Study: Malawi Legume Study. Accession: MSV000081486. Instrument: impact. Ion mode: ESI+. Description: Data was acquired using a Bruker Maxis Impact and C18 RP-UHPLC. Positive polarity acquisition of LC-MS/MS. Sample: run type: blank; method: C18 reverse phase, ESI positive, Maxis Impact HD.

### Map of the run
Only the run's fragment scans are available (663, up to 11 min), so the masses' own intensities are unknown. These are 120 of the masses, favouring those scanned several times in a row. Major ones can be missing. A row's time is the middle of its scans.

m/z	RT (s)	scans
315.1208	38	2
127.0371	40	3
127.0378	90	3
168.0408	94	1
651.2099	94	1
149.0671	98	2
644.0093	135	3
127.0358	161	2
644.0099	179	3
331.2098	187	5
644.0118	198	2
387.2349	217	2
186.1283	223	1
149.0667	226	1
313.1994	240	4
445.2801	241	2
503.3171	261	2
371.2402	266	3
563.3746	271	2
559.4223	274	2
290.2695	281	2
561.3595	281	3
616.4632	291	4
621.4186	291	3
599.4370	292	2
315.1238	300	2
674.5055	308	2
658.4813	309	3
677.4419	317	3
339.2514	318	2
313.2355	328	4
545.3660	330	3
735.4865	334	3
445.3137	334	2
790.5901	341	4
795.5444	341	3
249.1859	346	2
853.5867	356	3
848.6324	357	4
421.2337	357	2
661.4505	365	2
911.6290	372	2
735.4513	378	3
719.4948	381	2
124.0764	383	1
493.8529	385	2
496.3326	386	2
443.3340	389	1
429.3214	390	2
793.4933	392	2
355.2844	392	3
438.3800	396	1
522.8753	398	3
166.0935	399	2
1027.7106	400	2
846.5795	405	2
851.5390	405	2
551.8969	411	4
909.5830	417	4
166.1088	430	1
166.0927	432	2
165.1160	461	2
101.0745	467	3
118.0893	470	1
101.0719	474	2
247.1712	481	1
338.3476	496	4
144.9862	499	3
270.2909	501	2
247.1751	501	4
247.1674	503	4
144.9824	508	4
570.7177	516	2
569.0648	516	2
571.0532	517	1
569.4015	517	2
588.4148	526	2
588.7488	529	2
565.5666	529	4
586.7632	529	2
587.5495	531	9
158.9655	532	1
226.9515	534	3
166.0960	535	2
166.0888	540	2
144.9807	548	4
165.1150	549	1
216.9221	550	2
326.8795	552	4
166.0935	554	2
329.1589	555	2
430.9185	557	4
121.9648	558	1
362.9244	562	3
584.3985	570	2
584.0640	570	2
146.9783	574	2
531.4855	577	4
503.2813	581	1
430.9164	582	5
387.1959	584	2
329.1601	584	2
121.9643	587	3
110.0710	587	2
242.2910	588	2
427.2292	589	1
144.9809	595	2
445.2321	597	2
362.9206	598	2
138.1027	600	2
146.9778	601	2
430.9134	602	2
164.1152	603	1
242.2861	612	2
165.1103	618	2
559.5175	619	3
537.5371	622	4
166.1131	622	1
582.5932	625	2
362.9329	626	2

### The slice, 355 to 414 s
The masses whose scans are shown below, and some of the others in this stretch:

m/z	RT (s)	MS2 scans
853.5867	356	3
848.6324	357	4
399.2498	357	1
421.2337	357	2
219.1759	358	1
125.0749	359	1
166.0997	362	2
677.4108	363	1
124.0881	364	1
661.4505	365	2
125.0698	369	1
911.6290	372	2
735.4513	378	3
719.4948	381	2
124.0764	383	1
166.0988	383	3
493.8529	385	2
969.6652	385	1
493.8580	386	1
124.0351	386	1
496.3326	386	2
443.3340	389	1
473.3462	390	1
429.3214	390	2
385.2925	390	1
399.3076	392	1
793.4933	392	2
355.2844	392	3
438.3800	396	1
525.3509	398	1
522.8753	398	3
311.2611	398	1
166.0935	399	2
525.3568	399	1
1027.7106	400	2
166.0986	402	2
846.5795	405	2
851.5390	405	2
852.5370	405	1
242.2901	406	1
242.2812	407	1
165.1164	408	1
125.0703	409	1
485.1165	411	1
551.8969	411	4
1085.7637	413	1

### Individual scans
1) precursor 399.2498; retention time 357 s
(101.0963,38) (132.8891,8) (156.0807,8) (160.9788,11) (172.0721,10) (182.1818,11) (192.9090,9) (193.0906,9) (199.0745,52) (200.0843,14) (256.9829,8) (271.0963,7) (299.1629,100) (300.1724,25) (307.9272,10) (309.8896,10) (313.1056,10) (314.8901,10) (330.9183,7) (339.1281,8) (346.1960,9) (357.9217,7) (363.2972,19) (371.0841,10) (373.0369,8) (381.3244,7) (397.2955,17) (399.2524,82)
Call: [M+H]+ of C18H39O7P; best candidate, uncertain: Tri(butoxyethyl)phosphate, CCCCOCCOP(=O)(OCCOCCCC)OCCOCCCC.

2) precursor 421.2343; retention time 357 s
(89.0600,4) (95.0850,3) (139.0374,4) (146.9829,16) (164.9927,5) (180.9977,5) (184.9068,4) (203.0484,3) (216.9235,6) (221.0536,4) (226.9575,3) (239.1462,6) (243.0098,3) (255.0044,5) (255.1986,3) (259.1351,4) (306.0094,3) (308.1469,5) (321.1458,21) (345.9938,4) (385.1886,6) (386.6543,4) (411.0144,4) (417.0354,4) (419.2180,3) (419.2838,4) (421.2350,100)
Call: Appears at about the same time as scan 1, and together they fit one molecule, C18H39O7P, as [M+H]+ there and [M+Na]+ here. [M+Na]+ of C18H39O7P; best candidate, uncertain: Tri(butoxyethyl)phosphate, CCCCOCCOP(=O)(OCCOCCCC)OCCOCCCC.

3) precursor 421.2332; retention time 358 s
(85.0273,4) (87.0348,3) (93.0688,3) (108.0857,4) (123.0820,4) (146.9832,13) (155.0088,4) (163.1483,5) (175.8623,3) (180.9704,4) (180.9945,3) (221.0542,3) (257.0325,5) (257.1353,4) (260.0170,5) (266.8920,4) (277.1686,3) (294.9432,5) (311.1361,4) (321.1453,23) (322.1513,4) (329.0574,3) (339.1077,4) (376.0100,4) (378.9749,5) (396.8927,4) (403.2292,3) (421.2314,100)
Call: Elutes with scan 1, and the two masses fit one molecule, C18H39O7P, as [M+H]+ there and [M+Na]+ here. [M+Na]+ of C18H39O7P; best candidate, uncertain: Tri(butoxyethyl)phosphate, CCCCOCCOP(=O)(OCCOCCCC)OCCOCCCC.

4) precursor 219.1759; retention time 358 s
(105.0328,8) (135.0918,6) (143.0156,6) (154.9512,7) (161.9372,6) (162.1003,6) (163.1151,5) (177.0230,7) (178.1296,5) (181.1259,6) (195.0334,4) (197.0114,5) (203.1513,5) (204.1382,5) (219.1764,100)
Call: Ion formula probably C15H23O+. A better scan would help confirm this.

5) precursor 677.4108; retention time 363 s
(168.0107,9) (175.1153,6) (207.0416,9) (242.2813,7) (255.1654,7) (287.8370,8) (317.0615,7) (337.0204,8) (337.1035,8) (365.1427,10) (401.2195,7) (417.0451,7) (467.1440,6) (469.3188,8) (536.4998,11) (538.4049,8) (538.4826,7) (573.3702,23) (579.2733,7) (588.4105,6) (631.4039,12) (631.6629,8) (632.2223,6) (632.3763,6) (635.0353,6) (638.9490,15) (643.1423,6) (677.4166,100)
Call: Mass differences fit CH2O2 to 631.4039.

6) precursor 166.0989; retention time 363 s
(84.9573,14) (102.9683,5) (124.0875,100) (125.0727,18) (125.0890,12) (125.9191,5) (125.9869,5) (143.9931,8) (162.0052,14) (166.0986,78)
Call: Ion formula probably C8H12N3O+. A better scan would help confirm this. Estimated probability 0.63.
Assigned peaks:
- 124.0875 C6H10N3+ (C2H2O lost)
- 166.0986 precursor
Candidates for C8H11N3O [M+H]+, with the chance of each:
- 0.20 N-(4,6-dimethylpyrimidin-2-yl)acetamide, CC(=O)Nc1nc(C)cc(C)n1
- 0.80 not listed

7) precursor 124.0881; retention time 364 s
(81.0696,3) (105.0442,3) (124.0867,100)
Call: The ion is C6H10N3+.

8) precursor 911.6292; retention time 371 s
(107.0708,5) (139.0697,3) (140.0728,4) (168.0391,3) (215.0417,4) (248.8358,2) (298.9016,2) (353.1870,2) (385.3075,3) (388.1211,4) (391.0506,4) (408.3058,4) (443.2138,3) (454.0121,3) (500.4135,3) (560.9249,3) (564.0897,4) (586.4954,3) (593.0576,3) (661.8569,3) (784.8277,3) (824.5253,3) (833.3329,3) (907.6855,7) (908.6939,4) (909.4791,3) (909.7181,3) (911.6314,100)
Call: Ion formula probably C45H92NaO16+. Another ion of the same compound would help confirm this.

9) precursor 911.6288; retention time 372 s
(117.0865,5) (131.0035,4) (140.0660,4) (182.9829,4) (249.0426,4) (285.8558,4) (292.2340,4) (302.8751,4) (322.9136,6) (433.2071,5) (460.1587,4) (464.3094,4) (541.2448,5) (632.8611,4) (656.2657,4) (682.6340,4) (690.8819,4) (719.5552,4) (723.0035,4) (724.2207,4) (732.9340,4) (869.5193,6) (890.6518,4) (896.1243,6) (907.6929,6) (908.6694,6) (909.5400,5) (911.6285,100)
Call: The ion is C45H92NaO16+. Another ion of the same compound would help confirm this.

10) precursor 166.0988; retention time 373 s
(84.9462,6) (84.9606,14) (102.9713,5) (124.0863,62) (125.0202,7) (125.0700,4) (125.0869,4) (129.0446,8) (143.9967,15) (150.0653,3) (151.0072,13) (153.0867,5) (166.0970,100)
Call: C8H12N3O+; most likely C8H11N3O as [M+H]+. No structure assigned. Estimated probability 0.74.
Assigned peaks:
- 124.0863 C6H10N3+ (C2H2O lost)
- 125.0700 C6H9N2O+ (C2H3N lost)
- 150.0653 C7H8N3O+ (CH4 lost)
- 166.0970 precursor

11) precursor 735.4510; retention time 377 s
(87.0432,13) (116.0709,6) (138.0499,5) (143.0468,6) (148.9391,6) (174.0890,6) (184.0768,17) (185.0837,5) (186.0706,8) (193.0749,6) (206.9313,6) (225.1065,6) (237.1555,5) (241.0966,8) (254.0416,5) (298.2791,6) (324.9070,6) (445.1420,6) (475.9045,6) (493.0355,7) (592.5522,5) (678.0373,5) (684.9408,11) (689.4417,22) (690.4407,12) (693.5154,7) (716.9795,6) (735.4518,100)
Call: Mass differences fit CH2O2 to 689.4417. Low-mass fragments fit 116.0709 C5H10NO2+, 87.0432 C4H7O2+.

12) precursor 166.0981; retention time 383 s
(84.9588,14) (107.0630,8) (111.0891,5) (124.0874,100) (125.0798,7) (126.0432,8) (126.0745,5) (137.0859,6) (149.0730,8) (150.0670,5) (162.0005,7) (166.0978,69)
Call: C8H12N3O+; most likely C8H11N3O as [M+H]+. No structure assigned. A better scan would help confirm this. Estimated probability 0.73.
Assigned peaks:
- 124.0874 C6H10N3+ (C2H2O lost)
- 150.0670 C7H8N3O+ (CH4 lost)
- 166.0978 precursor
Candidates for C8H11N3O [M+H]+, with the chance of each:
- 0.06 N-(2,5-dimethylpyrimidin-4-yl)acetamide, CC(=O)Nc1nc(C)ncc1C (in silico)
- 0.04 N-(2,6-dimethylpyrimidin-4-yl)acetamide, CC(=O)Nc1cc(C)nc(C)n1 (in silico)
- 0.04 N-(4,6-dimethylpyrimidin-2-yl)acetamide, CC(=O)Nc1nc(C)cc(C)n1
- 0.86 not listed

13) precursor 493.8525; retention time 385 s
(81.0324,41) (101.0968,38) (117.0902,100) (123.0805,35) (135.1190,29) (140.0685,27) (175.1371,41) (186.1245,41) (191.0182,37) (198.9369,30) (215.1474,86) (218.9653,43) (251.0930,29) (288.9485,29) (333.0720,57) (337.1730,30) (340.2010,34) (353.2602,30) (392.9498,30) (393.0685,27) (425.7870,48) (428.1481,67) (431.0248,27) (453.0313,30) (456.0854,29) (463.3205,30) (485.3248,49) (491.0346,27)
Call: Mass differences fit C5H8 to 425.7870. Low-mass fragments fit 101.0968 C6H13O+.

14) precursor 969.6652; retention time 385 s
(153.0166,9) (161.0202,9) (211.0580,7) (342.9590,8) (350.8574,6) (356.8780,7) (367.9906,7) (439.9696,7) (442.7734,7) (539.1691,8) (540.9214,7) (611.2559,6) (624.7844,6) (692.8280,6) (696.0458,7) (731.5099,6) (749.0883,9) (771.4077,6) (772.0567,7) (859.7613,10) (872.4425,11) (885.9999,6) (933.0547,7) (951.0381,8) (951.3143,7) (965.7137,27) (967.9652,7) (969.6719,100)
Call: The ion is C48H98NaO17+. Another ion of the same compound would help confirm this.

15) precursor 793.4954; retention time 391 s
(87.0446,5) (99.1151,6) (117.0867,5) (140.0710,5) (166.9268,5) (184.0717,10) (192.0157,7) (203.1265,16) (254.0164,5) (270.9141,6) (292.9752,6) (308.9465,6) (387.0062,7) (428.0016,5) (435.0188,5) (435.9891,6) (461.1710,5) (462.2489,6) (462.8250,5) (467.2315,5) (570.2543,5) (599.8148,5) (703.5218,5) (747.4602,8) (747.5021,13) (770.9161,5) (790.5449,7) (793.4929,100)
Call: Low-mass fragments fit 87.0446 C4H7O2+.

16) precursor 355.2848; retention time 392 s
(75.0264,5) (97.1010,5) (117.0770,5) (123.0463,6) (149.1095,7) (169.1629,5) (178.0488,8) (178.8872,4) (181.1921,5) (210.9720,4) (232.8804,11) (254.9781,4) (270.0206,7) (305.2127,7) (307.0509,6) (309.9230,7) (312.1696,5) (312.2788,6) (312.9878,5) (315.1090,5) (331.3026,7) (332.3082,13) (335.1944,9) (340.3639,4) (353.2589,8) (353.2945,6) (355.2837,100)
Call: Ion formula probably C21H39O4+. A better scan would help confirm this.

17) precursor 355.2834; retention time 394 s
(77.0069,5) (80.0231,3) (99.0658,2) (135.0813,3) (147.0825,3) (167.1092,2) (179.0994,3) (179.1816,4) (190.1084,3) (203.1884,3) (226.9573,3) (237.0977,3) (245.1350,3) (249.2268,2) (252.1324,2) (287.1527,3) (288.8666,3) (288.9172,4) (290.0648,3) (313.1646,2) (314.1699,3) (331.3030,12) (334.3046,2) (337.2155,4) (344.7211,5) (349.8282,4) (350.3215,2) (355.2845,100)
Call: Ion formula probably C21H39O4+. A better scan would help confirm this.

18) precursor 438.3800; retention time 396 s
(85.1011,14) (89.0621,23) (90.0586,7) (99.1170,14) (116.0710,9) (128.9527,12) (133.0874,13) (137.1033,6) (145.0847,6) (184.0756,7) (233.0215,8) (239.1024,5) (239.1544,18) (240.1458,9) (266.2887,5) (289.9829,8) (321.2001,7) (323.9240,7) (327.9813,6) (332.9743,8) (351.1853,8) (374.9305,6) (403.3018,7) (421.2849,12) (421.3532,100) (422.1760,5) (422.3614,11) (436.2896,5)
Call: C23H52NO6+; most likely C23H48O6 as [M+NH4]+. No structure assigned. Estimated probability 0.89. Class: Organooxygen compounds. A better scan would help confirm this.
Assigned peaks:
- 85.1011 C6H13+
- 99.1170 C7H15+
- 145.0847 C7H13O3+
- 240.1458 C9H22NO6+
- 421.3532 C23H49O6+ (NH3 lost)
Candidates for C23H48O6 [M+NH4]+, with the chance of each:
- 0.34 2-[2-[2-[2-(2-tridecoxyethoxy)ethoxy]ethoxy]ethoxy]ethanol, CCCCCCCCCCCCCOCCOCCOCCOCCOCCO
- 0.03 CCCCCCCCCCC(C)COCCOCCOCCOCCOCCO (in silico)
- 0.63 not listed

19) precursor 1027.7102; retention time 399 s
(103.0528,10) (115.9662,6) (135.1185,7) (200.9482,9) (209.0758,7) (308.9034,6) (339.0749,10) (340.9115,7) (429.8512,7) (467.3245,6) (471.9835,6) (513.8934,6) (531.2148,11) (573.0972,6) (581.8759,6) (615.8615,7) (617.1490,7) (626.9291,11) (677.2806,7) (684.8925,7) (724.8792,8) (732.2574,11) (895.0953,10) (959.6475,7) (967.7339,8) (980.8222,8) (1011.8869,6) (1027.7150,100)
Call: Ion formula probably C51H104NaO18+. Another ion of the same compound would help confirm this.

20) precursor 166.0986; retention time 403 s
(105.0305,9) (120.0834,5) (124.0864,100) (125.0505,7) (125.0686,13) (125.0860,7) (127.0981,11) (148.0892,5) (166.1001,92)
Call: Candidate ion formulas, none certain: C8H12N3O+ 0.30.

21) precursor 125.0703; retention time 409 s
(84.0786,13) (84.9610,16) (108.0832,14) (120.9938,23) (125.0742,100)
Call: Ion formula probably C6H9N2O+. A better scan would help confirm this.

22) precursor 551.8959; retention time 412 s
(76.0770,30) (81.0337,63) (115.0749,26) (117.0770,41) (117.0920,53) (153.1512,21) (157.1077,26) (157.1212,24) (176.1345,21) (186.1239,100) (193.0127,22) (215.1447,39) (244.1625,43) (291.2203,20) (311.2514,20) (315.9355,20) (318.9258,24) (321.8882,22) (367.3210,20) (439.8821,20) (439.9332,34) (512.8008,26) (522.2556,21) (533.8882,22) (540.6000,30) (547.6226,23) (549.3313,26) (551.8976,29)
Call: Mass differences fit H2O to 533.8882. Low-mass fragments fit 117.0920 C6H13O2+.

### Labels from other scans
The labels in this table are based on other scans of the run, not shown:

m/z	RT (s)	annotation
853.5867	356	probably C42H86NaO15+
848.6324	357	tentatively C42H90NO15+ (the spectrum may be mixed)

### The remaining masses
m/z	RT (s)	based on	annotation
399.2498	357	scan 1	tentatively Tri(butoxyethyl)phosphate, C18H39O7P [M+H]+, usually a lab contaminant
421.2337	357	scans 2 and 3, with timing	probably [M+Na]+ of the molecule that gives 399.2498 (tentatively Tri(butoxyethyl)phosphate), usually a lab contaminant
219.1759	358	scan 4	tentatively C15H23O+
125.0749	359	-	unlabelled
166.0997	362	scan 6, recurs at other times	tentatively C8H12N3O+ (perhaps background, or a peak's tail)
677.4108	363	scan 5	unlabelled
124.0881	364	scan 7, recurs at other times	probably C6H10N3+ (perhaps background, or a peak's tail)
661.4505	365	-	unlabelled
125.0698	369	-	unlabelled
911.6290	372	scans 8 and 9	tentatively C45H92NaO16+
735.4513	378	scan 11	unlabelled
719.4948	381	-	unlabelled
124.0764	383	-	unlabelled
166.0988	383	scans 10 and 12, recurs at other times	probably C8H11N3O [M+H]+ (perhaps background, or a peak's tail)
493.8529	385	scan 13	unlabelled
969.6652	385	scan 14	probably C48H98NaO17+
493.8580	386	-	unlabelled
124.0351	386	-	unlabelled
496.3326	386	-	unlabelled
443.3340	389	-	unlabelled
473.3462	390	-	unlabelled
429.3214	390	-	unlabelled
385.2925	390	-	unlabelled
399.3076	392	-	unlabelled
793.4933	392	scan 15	unlabelled
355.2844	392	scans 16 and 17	tentatively C21H39O4+
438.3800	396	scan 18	probably C23H48O6 [M+NH4]+
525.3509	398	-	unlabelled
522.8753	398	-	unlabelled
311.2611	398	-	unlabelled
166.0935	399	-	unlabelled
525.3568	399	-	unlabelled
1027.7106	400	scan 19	tentatively C51H104NaO18+
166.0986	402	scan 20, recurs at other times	unlabelled (perhaps background, or a peak's tail)
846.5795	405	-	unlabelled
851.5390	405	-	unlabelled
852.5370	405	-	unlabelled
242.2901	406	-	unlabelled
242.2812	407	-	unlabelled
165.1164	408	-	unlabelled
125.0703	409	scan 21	tentatively C6H9N2O+
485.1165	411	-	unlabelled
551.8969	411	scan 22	unlabelled
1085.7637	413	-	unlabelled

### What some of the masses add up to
- At 357 s, 2 masses probably come from one molecule, tentatively Tri(butoxyethyl)phosphate (C18H39O7P), usually a lab contaminant: 399.2498 [M+H]+ and 421.2337 [M+Na]+.